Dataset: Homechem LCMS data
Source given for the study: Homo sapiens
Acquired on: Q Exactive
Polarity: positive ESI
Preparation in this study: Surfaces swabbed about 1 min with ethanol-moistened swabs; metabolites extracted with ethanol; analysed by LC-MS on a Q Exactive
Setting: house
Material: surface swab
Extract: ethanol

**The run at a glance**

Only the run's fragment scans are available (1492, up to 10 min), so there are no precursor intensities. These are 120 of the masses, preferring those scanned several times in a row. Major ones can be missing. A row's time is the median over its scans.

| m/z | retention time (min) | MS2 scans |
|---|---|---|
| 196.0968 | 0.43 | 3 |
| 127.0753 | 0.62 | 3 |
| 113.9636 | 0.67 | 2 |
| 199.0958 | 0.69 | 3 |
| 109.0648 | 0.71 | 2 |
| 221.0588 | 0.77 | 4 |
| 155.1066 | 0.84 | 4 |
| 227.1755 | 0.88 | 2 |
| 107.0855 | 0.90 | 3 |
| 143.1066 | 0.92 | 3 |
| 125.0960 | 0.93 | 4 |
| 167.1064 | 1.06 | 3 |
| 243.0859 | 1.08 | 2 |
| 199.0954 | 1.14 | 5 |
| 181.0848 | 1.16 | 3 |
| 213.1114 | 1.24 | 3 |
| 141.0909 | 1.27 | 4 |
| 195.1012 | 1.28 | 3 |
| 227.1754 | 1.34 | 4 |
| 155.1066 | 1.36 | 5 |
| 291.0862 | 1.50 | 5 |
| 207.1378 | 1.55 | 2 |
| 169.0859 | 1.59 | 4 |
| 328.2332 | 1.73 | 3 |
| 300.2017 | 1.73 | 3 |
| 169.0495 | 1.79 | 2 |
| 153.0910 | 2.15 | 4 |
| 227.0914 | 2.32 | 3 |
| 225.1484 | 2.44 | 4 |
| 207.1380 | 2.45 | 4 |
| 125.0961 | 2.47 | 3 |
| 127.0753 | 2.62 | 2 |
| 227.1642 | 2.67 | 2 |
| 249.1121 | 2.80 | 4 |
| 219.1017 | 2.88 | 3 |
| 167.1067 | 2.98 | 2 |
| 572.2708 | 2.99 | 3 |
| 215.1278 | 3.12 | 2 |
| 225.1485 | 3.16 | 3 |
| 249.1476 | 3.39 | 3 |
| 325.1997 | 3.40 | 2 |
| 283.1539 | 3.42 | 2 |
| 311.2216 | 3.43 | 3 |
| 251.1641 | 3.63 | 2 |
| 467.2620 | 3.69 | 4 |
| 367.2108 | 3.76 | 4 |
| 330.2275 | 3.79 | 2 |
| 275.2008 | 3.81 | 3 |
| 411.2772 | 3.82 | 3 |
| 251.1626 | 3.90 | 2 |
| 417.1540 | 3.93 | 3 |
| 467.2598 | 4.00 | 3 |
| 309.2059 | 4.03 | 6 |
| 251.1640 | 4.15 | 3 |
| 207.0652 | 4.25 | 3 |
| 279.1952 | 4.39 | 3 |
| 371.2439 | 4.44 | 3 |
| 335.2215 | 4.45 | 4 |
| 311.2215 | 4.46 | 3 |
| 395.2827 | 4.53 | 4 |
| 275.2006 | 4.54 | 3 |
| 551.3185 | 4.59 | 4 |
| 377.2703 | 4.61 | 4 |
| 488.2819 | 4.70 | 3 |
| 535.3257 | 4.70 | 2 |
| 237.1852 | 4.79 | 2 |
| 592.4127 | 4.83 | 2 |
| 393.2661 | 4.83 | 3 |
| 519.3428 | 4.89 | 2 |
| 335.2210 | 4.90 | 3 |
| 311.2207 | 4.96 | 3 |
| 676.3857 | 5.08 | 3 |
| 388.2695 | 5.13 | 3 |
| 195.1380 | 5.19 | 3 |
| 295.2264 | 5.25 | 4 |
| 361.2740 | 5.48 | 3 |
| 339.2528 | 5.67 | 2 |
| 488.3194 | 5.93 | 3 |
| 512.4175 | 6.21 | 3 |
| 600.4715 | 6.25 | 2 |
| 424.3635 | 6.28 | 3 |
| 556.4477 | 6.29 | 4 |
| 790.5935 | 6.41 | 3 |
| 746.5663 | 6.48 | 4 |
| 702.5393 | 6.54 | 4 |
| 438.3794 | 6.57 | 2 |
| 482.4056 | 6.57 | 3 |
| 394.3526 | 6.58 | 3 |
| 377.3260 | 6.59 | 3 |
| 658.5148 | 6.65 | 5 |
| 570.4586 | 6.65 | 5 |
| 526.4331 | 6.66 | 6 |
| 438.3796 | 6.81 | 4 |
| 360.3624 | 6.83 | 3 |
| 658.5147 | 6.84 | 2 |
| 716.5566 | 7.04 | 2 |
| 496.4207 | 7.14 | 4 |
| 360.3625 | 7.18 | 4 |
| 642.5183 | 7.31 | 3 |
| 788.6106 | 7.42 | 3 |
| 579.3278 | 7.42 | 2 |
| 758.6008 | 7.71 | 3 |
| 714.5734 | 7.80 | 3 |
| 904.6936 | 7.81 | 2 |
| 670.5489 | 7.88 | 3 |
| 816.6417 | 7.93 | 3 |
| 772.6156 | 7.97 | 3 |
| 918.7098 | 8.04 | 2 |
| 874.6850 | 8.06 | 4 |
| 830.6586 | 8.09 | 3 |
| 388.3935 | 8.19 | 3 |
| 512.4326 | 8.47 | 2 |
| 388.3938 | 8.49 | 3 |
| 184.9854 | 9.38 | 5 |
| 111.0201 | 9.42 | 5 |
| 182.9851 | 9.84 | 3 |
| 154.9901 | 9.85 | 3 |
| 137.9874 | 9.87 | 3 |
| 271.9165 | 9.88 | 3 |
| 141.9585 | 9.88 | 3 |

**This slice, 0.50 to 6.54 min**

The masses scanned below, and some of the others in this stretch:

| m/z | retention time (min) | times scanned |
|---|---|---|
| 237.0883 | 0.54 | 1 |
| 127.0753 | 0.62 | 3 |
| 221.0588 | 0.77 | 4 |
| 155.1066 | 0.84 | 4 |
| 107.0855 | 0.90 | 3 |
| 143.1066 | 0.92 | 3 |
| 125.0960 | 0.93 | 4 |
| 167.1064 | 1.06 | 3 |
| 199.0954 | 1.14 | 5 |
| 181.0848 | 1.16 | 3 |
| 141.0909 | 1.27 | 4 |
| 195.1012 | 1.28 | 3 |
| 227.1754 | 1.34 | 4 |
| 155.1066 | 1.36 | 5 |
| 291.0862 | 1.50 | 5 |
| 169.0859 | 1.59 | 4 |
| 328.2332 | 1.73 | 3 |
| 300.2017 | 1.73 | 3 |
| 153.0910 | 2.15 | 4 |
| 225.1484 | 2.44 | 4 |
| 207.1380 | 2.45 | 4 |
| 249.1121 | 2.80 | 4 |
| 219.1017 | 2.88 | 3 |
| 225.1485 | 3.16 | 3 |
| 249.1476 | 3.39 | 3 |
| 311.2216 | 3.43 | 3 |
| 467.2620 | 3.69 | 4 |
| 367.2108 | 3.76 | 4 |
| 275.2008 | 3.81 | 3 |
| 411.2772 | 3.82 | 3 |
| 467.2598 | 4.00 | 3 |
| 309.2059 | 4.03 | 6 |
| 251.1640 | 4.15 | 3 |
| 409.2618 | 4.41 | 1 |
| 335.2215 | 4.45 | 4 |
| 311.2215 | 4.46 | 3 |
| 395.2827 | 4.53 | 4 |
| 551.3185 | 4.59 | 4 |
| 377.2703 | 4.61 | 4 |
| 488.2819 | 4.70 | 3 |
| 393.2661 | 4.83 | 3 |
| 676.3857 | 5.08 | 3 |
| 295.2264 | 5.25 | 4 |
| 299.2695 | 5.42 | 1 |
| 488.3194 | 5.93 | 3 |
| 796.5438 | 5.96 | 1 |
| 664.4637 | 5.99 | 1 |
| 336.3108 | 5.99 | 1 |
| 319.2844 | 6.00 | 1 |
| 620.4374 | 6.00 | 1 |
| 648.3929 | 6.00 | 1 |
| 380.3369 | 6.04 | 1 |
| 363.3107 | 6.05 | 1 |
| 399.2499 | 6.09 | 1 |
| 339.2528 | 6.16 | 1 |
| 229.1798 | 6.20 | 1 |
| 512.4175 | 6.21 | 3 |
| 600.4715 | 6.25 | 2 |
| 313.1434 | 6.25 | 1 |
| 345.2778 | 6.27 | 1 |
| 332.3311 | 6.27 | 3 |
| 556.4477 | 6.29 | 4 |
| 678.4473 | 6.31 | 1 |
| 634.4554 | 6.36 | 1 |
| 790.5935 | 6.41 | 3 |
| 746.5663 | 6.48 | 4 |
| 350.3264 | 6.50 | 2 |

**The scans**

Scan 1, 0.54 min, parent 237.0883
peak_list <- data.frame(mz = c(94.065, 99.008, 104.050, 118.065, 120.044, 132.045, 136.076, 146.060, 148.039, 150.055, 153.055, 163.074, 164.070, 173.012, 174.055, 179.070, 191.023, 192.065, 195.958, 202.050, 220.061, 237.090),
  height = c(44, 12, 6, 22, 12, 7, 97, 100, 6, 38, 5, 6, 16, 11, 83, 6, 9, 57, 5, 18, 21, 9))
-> C11H12N2O4, seen as [M+H]+; assigned to Formylkynurenine, NC(CC(=O)c1ccccc1NC=O)C(=O)O. Class: Organooxygen compounds.
Annotated peaks:
94.065 C6H8N+
99.008 C4H3O3+
104.050 C7H6N+
118.065 C8H8N+
120.044 C7H6NO+ from *c1ccccc1NC=O
132.045 C8H6NO+
136.076 C8H10NO+
146.060 C9H8NO+ loss of C2H5NO3
148.039 C8H6NO2+ from *C(=O)c1ccccc1NC=O
150.055 C8H8NO2+ from *C(=O)c1ccccc1NC=O
153.055 C8H9O3+ loss of C3H4N2O
163.074 C10H11O2+ loss of CH2N2O2
164.070 C9H10NO2+ from *CC(=O)c1ccccc1NC=O
174.055 C10H8NO2+ loss of CH5NO2
179.070 C10H11O3+ loss of CH2N2O
192.065 C10H10NO3+ loss of CH3NO
202.050 C11H8NO3+ loss of H2O + NH3
220.061 C11H10NO4+ loss of NH3
Chance of each structure for C11H12N2O4 [M+H]+:
Formylkynurenine, NC(CC(=O)c1ccccc1NC=O)C(=O)O: 0.94
something else: 0.06

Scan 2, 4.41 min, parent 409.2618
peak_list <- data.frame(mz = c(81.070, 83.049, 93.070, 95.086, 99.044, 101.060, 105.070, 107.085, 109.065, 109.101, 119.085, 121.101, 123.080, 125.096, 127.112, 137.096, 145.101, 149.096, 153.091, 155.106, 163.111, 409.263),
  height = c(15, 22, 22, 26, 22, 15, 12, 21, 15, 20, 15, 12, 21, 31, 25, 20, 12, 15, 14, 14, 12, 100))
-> Formula C20H40O6S ([M+H]+), rings plus double bonds: 1. No structure assigned.
Annotated peaks:
81.070 C6H9+
83.049 C5H7O+
93.070 C7H9+
95.086 C7H11+
99.044 C5H7O2+
101.060 C5H9O2+
105.070 C8H9+
107.085 C8H11+
109.065 C7H9O+
109.101 C8H13+
119.085 C9H11+
121.101 C9H13+
123.080 C8H11O+
125.096 C8H13O+
127.112 C8H15O+
137.096 C9H13O+
145.101 C11H13+
149.096 C10H13O+
153.091 C9H13O2+
155.106 C9H15O2+
163.111 C11H15O+
409.263 C20H41O6S+ precursor

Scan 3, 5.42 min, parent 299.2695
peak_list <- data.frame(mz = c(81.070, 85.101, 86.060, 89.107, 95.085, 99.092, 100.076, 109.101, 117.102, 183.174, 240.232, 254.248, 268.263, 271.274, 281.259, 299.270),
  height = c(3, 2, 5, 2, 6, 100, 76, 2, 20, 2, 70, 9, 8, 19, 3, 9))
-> Ion C17H35N2O2+, likely [M+H]+ of C17H34N2O2; structure open.
Annotated peaks:
86.060 C4H8NO+
95.085 C7H11+
99.092 C5H11N2+
100.076 C5H10NO+
117.102 C5H13N2O+
240.232 C15H30NO+ loss of C2H5NO
254.248 C16H32NO+ loss of CH3NO
271.274 C16H35N2O+ loss of CO
299.270 C17H35N2O2+ precursor
Chance of each structure for C17H34N2O2 [M+H]+:
CCCCCCCCCCCC(=O)NCCCN(C)C=O (in silico): 0.08
CCCCCCCCCCCC(=O)NCCCCNC=O (in silico): 0.03
something else: 0.89

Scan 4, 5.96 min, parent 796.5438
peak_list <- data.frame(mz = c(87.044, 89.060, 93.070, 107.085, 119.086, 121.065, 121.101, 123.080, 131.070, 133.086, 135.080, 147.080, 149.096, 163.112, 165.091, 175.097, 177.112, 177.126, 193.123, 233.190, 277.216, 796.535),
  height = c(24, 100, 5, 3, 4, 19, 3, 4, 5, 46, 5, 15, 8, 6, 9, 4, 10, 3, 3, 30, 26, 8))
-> Ion C40H78NO14+, likely [M+NH4]+ of C40H74O14; structure open. Class: Benzene and substituted derivatives.
Annotated peaks:
87.044 C4H7O2+
89.060 C4H9O2+
93.070 C7H9+
121.065 C8H9O+
131.070 C6H11O3+
133.086 C6H13O3+
135.080 C9H11O+
147.080 C10H11O+
149.096 C10H13O+
163.112 C11H15O+
165.091 C10H13O2+
177.112 C8H17O4+
233.190 C16H25O+
277.216 C18H29O2+
796.535 C40H78NO14+ precursor
Chance of each structure for C40H74O14 [M+NH4]+:
Triton X-100.13, CC(C)(C)CC(C)(C)c1ccc(OCCOCCOCCOCCOCCOCCOCCOCCOCCOCCOCCOCCOCCO)cc1: 0.48
CCCCCCCCc1ccc(OCCOCCOCCOCCOCCOCCOCCOCCOCCOCCOCCOCCOCCO)cc1: 0.15
something else: 0.37

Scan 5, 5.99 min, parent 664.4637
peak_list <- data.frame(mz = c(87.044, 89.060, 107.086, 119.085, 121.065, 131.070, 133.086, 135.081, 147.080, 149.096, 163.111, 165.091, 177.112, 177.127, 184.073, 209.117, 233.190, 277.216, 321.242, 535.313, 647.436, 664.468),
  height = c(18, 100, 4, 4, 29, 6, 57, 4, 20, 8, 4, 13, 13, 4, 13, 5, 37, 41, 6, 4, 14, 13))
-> Level 3: related to the [M+NH4]+ ion of Nonoxynol-9, CCCCCCCCCc1ccc(OCCOCCOCCOCCOCCOCCOCCOCCOCCO)cc1, with +CH2O (+30.0106 Da). 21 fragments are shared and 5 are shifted. Ion C34H66NO11+, neutral C34H62O11. Treat the relationship as a lead only.
Annotated peaks:
87.044 C4H7O2+
89.060 C4H9O2+
119.085 C9H11+
121.065 C8H9O+
131.070 C6H11O3+
133.086 C6H13O3+
135.081 C9H11O+
147.080 C10H11O+
149.096 C10H13O+
163.111 C11H15O+
165.091 C10H13O2+
177.112 C8H17O4+
209.117 C12H17O3+
277.216 C18H29O2+
321.242 C20H33O3+
647.436 C34H63O11+ loss of NH3
664.468 C34H66NO11+ precursor

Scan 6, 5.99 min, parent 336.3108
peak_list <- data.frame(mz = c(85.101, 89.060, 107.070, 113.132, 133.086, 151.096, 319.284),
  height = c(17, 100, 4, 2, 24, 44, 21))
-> [M+NH4]+ of C18H38O4; probably Triethylene Glycol Monododecyl Ether, CCCCCCCCCCCCOCCOCCOCCO or a near isomer. Class: Organooxygen compounds.
Annotated peaks:
85.101 C6H13+
107.070 C4H11O3+
151.096 C6H15O4+
319.284 C18H39O4+ loss of NH3

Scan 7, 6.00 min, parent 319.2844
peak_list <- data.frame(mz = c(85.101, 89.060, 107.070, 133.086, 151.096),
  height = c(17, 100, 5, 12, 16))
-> Appears at about the same time as scan 6, and together they fit one molecule, C18H38O4, as [M+NH4]+ there and [M+H]+ here. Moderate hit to Triethylene Glycol Monododecyl Ether, C(COCCOCCCCCCCCCCCC)OCCO; C18H38O4 as [M+H]+. The formula is firmer than the structure. Chain isomers are possible.
Annotated peaks:
85.101 C6H13+
107.070 C4H11O3+
151.096 C6H15O4+

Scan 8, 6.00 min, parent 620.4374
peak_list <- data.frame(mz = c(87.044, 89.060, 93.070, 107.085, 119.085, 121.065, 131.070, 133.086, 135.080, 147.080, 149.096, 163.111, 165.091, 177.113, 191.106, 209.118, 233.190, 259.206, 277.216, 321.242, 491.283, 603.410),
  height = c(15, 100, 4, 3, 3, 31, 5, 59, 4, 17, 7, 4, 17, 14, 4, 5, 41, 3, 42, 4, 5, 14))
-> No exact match. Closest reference: Nonoxynol-9, CCCCCCCCCc1ccc(OCCOCCOCCOCCOCCOCCOCCOCCOCCO)cc1 ([M+NH4]+ 634.4525), shifted by -14.0157 (-CH2). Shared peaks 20, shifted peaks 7. Ion C32H62NO10+, neutral C32H58O10. Likely change: one CH2 fewer (demethylated form or lower homolog). The formula is firmer than the structure.
Annotated peaks:
87.044 C4H7O2+
89.060 C4H9O2+
93.070 C7H9+
119.085 C9H11+
121.065 C8H9O+
131.070 C6H11O3+
133.086 C6H13O3+
135.080 C9H11O+
147.080 C10H11O+
149.096 C10H13O+
163.111 C11H15O+
165.091 C10H13O2+
177.113 C8H17O4+
191.106 C12H15O2+
209.118 C12H17O3+
233.190 C16H25O+
259.206 C18H27O+
277.216 C18H29O2+
321.242 C20H33O3+
491.283 C24H43O10+
603.410 C32H59O10+ loss of NH3

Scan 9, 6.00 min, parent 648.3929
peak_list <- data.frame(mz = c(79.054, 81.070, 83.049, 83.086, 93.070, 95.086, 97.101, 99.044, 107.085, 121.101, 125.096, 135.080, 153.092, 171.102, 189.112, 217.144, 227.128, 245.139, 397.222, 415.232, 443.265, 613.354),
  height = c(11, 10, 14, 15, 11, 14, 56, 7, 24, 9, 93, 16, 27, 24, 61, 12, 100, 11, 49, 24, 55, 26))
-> Ion C32H58NO12+, likely [M+NH4]+ of C32H54O12; structure open.
Annotated peaks:
79.054 C6H7+
81.070 C6H9+
83.049 C5H7O+
83.086 C6H11+
93.070 C7H9+
95.086 C7H11+
97.101 C7H13+
99.044 C5H7O2+
107.085 C8H11+
121.101 C9H13+
125.096 C8H13O+
135.080 C9H11O+
153.092 C9H13O2+
171.102 C9H15O3+
189.112 C9H17O4+
217.144 C11H21O4+
227.128 C12H19O4+
245.139 C12H21O5+
397.222 C21H33O7+
415.232 C21H35O8+
443.265 C23H39O8+

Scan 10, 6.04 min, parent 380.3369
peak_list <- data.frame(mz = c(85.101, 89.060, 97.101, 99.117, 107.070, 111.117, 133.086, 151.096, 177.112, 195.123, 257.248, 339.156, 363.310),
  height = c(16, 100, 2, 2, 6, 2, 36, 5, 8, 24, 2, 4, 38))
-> [M+NH4]+ of C20H42O5; probably 3,6,9,12-Tetraoxatetracosan-1-ol, CCCCCCCCCCCCOCCOCCOCCOCCO or a near isomer. Class: Organooxygen compounds.
Annotated peaks:
85.101 C6H13+
107.070 C4H11O3+
151.096 C6H15O4+
195.123 C8H19O5+
363.310 C20H43O5+ loss of NH3

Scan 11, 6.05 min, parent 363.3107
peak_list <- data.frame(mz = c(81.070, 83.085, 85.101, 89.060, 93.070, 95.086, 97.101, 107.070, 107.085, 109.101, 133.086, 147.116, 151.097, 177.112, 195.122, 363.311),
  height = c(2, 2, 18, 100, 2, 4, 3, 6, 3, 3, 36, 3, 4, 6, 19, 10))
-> Comes out with scan 10, and together they fit one molecule, C20H42O5, as [M+NH4]+ there and [M+H]+ here. So this ion is probably C20H43O5+.
Annotated peaks:
85.101 C6H13+
107.070 C4H11O3+
151.097 C6H15O4+
195.122 C8H19O5+
363.311 C20H43O5+ precursor

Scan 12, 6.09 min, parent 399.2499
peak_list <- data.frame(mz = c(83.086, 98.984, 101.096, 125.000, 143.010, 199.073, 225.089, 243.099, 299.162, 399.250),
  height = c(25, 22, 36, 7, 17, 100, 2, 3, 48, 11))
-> Neutral formula C18H39O7P ([M+H]+); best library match Tri(butoxyethyl)phosphate, SMILES CCCCOCCOP(=O)(OCCOCCCC)OCCOCCCC. Belongs to Organic acids and derivatives > Organic phosphoric acids and derivatives.
Annotated peaks:
83.086 C6H11+
98.984 H4O4P+
101.096 C6H13O+ from *CCOCCCC
125.000 C2H6O4P+
143.010 C2H8O5P+
199.073 C6H16O5P+
225.089 C8H18O5P+
243.099 C8H20O6P+
299.162 C12H28O6P+ from *OP(=O)(OCCOCCCC)OCCOCCCC
399.250 C18H40O7P+ precursor

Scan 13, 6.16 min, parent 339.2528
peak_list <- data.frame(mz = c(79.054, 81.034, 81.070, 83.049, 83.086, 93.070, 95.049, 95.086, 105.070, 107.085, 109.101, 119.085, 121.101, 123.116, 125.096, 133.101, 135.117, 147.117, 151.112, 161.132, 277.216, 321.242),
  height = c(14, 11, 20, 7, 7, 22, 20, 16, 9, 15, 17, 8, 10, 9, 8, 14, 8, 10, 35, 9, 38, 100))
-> The ion is C20H35O4+.
Annotated peaks:
79.054 C6H7+
81.034 C5H5O+
81.070 C6H9+
83.049 C5H7O+
83.086 C6H11+
93.070 C7H9+
95.049 C6H7O+
95.086 C7H11+
105.070 C8H9+
107.085 C8H11+
109.101 C8H13+
119.085 C9H11+
121.101 C9H13+
123.116 C9H15+
125.096 C8H13O+
133.101 C10H13+
135.117 C10H15+
147.117 C11H15+
151.112 C10H15O+
161.132 C12H17+
277.216 C18H29O2+ loss of C2H6O2
321.242 C20H33O3+ loss of H2O

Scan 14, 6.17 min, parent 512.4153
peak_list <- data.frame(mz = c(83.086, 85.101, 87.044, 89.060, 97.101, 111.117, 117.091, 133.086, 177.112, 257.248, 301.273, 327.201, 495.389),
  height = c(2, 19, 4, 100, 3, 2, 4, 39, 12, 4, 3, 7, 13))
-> The ion is C26H58NO8+. Class: Organooxygen compounds.
Annotated peaks:
85.101 C6H13+
89.060 C4H9O2+
117.091 C6H13O2+
133.086 C6H13O3+
177.112 C8H17O4+
257.248 C16H33O2+
327.201 C14H31O8+
495.389 C26H55O8+ loss of NH3

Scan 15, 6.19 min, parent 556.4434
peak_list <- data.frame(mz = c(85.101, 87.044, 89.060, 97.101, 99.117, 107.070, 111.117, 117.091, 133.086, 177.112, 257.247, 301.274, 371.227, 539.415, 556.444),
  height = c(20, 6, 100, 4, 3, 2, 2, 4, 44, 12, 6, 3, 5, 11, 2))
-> The ion is C28H62NO9+. Class: Organooxygen compounds.
Annotated peaks:
85.101 C6H13+
87.044 C4H7O2+
89.060 C4H9O2+
133.086 C6H13O3+
177.112 C8H17O4+
257.247 C16H33O2+
371.227 C16H35O9+
539.415 C28H59O9+ loss of NH3
556.444 C28H62NO9+ precursor

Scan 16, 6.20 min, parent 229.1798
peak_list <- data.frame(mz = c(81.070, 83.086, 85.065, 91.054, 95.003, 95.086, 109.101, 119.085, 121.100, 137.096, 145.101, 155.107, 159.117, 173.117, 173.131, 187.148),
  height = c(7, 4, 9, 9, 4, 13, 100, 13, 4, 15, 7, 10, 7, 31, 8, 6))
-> Ion C13H25O3+, likely [M+H]+ of C13H24O3; structure open. Class: Fatty Acyls.
Annotated peaks:
81.070 C6H9+
83.086 C6H11+
85.065 C5H9O+
91.054 C7H7+
95.086 C7H11+
109.101 C8H13+
119.085 C9H11+
121.100 C9H13+
145.101 C11H13+
155.107 C9H15O2+ loss of C4H10O
159.117 C12H15+
173.117 C9H17O3+ loss of C4H8
Chance of each structure for C13H24O3 [M+H]+:
butyl 9-oxononanoate, CCCCOC(=O)CCCCCCCC=O: 0.15
butyl 8-oxononanoate, CCCCOC(=O)CCCCCCC(C)=O: 0.05
something else: 0.80

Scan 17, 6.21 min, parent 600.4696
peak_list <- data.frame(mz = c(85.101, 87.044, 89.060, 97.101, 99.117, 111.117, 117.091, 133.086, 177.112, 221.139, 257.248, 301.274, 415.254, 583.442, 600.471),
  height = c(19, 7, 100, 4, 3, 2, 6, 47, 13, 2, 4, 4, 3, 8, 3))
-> The ion is C30H66NO10+. Class: Organooxygen compounds.
Annotated peaks:
85.101 C6H13+
87.044 C4H7O2+
89.060 C4H9O2+
97.101 C7H13+
117.091 C6H13O2+
133.086 C6H13O3+
177.112 C8H17O4+
583.442 C30H63O10+ loss of NH3
600.471 C30H66NO10+ precursor

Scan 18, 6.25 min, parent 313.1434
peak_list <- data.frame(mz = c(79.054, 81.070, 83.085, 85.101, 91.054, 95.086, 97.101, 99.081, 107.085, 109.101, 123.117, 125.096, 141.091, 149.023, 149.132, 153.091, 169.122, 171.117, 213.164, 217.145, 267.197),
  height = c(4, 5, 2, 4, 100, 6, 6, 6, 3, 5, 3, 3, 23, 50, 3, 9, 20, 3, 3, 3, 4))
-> The ion is C19H21O4+. Class: Benzene and substituted derivatives. May be an in-source fragment.
Annotated peaks:
81.070 C6H9+
91.054 C7H7+
95.086 C7H11+
97.101 C7H13+
99.081 C6H11O+
109.101 C8H13+
141.091 C8H13O2+
149.023 C8H5O3+
153.091 C9H13O2+

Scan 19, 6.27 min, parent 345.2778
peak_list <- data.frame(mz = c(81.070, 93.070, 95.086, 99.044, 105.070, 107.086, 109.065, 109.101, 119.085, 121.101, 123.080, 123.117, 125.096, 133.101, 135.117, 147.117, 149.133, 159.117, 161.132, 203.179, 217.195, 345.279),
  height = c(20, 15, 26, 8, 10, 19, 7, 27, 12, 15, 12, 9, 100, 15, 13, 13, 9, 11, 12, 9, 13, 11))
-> The ion is C23H37O2+.
Annotated peaks:
81.070 C6H9+
93.070 C7H9+
95.086 C7H11+
99.044 C5H7O2+
105.070 C8H9+
107.086 C8H11+
109.065 C7H9O+
109.101 C8H13+
119.085 C9H11+
121.101 C9H13+
123.080 C8H11O+
123.117 C9H15+
125.096 C8H13O+
133.101 C10H13+
135.117 C10H15+
147.117 C11H15+
149.133 C11H17+
159.117 C12H15+
161.132 C12H17+
203.179 C15H23+
217.195 C16H25+
345.279 C23H37O2+ precursor
Chance of each structure for C23H36O2 [M+H]+:
2,6,10,14-tetramethyl-18-oxononadeca-2,6,10,14-tetraenal, CC(=O)CCC=C(C)CCC=C(C)CCC=C(C)CCC=C(C)C=O: 0.13
something else: 0.87

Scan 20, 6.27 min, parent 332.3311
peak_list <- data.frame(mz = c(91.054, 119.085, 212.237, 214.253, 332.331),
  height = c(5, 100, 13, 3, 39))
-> The ion is C23H42N+. Class: Benzene and substituted derivatives.
Annotated peaks:
91.054 C7H7+
119.085 C9H11+
212.237 C14H30N+
332.331 C23H42N+ precursor

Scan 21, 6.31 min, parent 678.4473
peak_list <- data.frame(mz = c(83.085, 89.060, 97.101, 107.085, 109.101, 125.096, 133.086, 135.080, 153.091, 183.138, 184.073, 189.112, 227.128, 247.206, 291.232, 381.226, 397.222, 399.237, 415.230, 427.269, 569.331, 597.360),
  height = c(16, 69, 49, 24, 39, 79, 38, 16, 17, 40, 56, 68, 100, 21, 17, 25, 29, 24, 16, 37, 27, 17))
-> Level 3: PC O-30:7 | C38H64NO7P | [M+H]+.
Annotated peaks:
83.085 C6H11+
97.101 C7H13+
107.085 C8H11+
109.101 C8H13+
125.096 C8H13O+
135.080 C9H11O+
153.091 C9H13O2+
183.138 C11H19O2+
184.073 C5H15NO4P+
189.112 C9H17O4+
227.128 C12H19O4+
247.206 C17H27O+
291.232 C19H31O2+

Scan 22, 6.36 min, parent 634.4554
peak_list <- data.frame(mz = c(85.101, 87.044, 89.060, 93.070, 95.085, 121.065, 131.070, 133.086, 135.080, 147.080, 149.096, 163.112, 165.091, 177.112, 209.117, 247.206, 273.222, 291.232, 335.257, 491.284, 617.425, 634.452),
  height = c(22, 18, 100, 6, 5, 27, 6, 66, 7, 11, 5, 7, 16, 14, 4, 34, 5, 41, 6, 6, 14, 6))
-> [M+NH4]+, C33H60O10, CCCCCCCCCc1ccc(OCCOCCOCCOCCOCCOCCOCCOCCOCCO)cc1, Nonoxynol-9 [level 2]. (Phenol ethers).
Annotated peaks:
85.101 C6H13+ from *CCCCCC
87.044 C4H7O2+
89.060 C4H9O2+ from *CCOCCO
93.070 C7H9+
121.065 C8H9O+
131.070 C6H11O3+
133.086 C6H13O3+ from *CCOCCOCCO
135.080 C9H11O+
147.080 C10H11O+
149.096 C10H13O+
163.112 C11H15O+
165.091 C10H13O2+
177.112 C8H17O4+ from *CCOCCOCCOCCO
209.117 C12H17O3+
247.206 C17H27O+ from *CCOc1ccc(CCCCCCCCC)cc1
273.222 C19H29O+
291.232 C19H31O2+ from *CCOCCOc1ccc(CCCCCCCCC)cc1
335.257 C21H35O3+ from *CCOCCOCCOc1ccc(CCCCCCCCC)cc1
491.284 C24H43O10+ from *c1ccc(OCCOCCOCCOCCOCCOCCOCCOCCOCCO)cc1
617.425 C33H61O10+ loss of NH3
634.452 C33H64NO10+ precursor

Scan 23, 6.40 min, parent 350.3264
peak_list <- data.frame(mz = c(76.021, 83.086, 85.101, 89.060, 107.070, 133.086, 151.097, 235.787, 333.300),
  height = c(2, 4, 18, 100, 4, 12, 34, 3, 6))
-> Ion C19H44NO4+, likely [M+NH4]+ of C19H40O4; structure open. Class: Organooxygen compounds.
Annotated peaks:
85.101 C6H13+
107.070 C4H11O3+
151.097 C6H15O4+
333.300 C19H41O4+ loss of NH3
Chance of each structure for C19H40O4 [M+NH4]+:
2-[2-(2-tridecoxyethoxy)ethoxy]ethanol, CCCCCCCCCCCCCOCCOCCOCCO: 0.46
2-[2-[2-(11-methyldodecoxy)ethoxy]ethoxy]ethanol, CC(C)CCCCCCCCCCOCCOCCOCCO: 0.05
CCCCCCCCCCCCOCCCOCCOCCO (in silico): 0.03
something else: 0.46

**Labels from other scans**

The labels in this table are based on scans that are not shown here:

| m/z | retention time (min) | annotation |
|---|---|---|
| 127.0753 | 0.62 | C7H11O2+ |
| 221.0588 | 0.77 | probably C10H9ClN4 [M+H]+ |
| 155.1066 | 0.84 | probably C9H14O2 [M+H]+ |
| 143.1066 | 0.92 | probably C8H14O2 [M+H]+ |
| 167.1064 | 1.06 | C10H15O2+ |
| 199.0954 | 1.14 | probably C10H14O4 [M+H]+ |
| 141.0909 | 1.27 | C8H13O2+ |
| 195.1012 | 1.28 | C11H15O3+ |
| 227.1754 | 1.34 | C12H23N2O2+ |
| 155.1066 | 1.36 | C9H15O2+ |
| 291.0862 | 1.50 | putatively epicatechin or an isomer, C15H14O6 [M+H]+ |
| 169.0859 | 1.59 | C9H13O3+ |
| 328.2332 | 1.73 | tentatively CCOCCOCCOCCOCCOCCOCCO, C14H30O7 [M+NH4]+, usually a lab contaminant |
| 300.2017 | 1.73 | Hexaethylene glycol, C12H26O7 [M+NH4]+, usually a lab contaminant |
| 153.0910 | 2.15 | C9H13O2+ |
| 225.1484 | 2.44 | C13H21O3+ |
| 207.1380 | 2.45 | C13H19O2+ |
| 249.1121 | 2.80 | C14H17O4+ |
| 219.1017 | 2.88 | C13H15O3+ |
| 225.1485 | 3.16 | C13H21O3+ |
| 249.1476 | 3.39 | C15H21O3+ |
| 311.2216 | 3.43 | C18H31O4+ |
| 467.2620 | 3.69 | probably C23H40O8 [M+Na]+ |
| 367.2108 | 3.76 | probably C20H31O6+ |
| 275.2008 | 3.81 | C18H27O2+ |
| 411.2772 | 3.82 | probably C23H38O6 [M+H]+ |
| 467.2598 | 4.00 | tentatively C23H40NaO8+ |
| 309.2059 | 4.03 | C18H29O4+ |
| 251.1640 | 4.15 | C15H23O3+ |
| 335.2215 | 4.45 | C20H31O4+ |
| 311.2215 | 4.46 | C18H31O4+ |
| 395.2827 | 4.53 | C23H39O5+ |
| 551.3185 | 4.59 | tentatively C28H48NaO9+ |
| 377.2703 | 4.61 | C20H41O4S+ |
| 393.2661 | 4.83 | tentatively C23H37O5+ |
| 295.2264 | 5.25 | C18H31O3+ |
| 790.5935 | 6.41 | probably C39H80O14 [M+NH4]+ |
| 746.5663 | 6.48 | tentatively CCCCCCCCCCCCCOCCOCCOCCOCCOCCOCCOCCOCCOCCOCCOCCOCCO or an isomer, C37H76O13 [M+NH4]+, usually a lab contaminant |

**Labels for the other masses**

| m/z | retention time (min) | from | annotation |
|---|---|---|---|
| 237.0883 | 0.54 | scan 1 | Formylkynurenine, C11H12N2O4 [M+H]+ |
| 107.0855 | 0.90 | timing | probably [M+H-2H2O]+ of the molecule that gives 143.1066 (C8H14O2) |
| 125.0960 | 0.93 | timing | probably [M+H-H2O]+ of the molecule that gives 143.1066 (C8H14O2) |
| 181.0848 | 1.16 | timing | probably [M+H-H2O]+ of the molecule that gives 199.0954 (C10H14O4) |
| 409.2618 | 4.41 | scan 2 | probably C20H40O6S [M+H]+ |
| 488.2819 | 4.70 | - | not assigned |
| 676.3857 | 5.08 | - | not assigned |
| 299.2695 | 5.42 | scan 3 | probably C17H34N2O2 [M+H]+ |
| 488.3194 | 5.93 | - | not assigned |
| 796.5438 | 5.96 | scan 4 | probably C40H74O14 [M+NH4]+, in a PEG-type series, so probably a contaminant |
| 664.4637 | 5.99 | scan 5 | probably C34H62O11 [M+NH4]+, in a PEG-type series, so probably a contaminant |
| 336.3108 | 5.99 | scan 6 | likely Triethylene Glycol Monododecyl Ether or an isomer, C18H38O4 [M+NH4]+, usually a lab contaminant |
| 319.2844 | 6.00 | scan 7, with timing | probably [M+H]+ of the molecule that gives 336.3108 (likely Triethylene Glycol Monododecyl Ether or an isomer), usually a lab contaminant |
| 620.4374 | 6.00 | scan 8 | probably C32H58O10 [M+NH4]+, in a PEG-type series, so probably a contaminant |
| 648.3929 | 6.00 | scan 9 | probably C32H54O12 [M+NH4]+ |
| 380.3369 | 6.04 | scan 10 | likely 3,6,9,12-Tetraoxatetracosan-1-ol or an isomer, C20H42O5 [M+NH4]+, usually a lab contaminant |
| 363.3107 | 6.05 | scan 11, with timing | probably [M+H]+ of the molecule that gives 380.3369 (likely 3,6,9,12-Tetraoxatetracosan-1-ol or an isomer), usually a lab contaminant |
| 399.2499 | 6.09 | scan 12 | putatively Tri(butoxyethyl)phosphate, C18H39O7P [M+H]+, usually a lab contaminant |
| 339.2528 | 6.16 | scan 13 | C20H35O4+ |
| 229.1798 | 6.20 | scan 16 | probably C13H24O3 [M+H]+ |
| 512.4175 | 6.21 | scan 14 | C26H58NO8+, in a PEG-type series, so probably a contaminant |
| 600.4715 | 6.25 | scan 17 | C30H66NO10+, in a PEG-type series, so probably a contaminant |
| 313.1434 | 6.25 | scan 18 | C19H21O4+ |
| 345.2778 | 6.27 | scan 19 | C23H37O2+ |
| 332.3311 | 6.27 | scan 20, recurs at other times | C23H42N+ (perhaps background, or a peak's tail) |
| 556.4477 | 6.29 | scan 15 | C28H62NO9+ |
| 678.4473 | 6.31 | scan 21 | PC O-30:7, C38H64NO7P [M+H]+ |
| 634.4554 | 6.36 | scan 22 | putatively Nonoxynol-9, C33H60O10 [M+NH4]+, usually a lab contaminant |
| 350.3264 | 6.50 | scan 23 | probably C19H40O4 [M+NH4]+, in a PEG-type series, so probably a contaminant |

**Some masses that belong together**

- At 0.92 min, 3 masses probably come from one molecule, C8H14O2: 143.1066 [M+H]+, 125.0960 [M+H-H2O]+ and 107.0855 [M+H-2H2O]+.
- At 1.14 min, 2 masses probably come from one molecule, C10H14O4: 199.0954 [M+H]+ and 181.0848 [M+H-H2O]+.
- At 5.99 min, 2 masses probably come from one molecule, likely Triethylene Glycol Monododecyl Ether or an isomer (C18H38O4), usually a lab contaminant: 336.3108 [M+NH4]+ and 319.2844 [M+H]+.
- At 6.04 min, 2 masses probably come from one molecule, likely 3,6,9,12-Tetraoxatetracosan-1-ol or an isomer (C20H42O5), usually a lab contaminant: 380.3369 [M+NH4]+ and 363.3107 [M+H]+.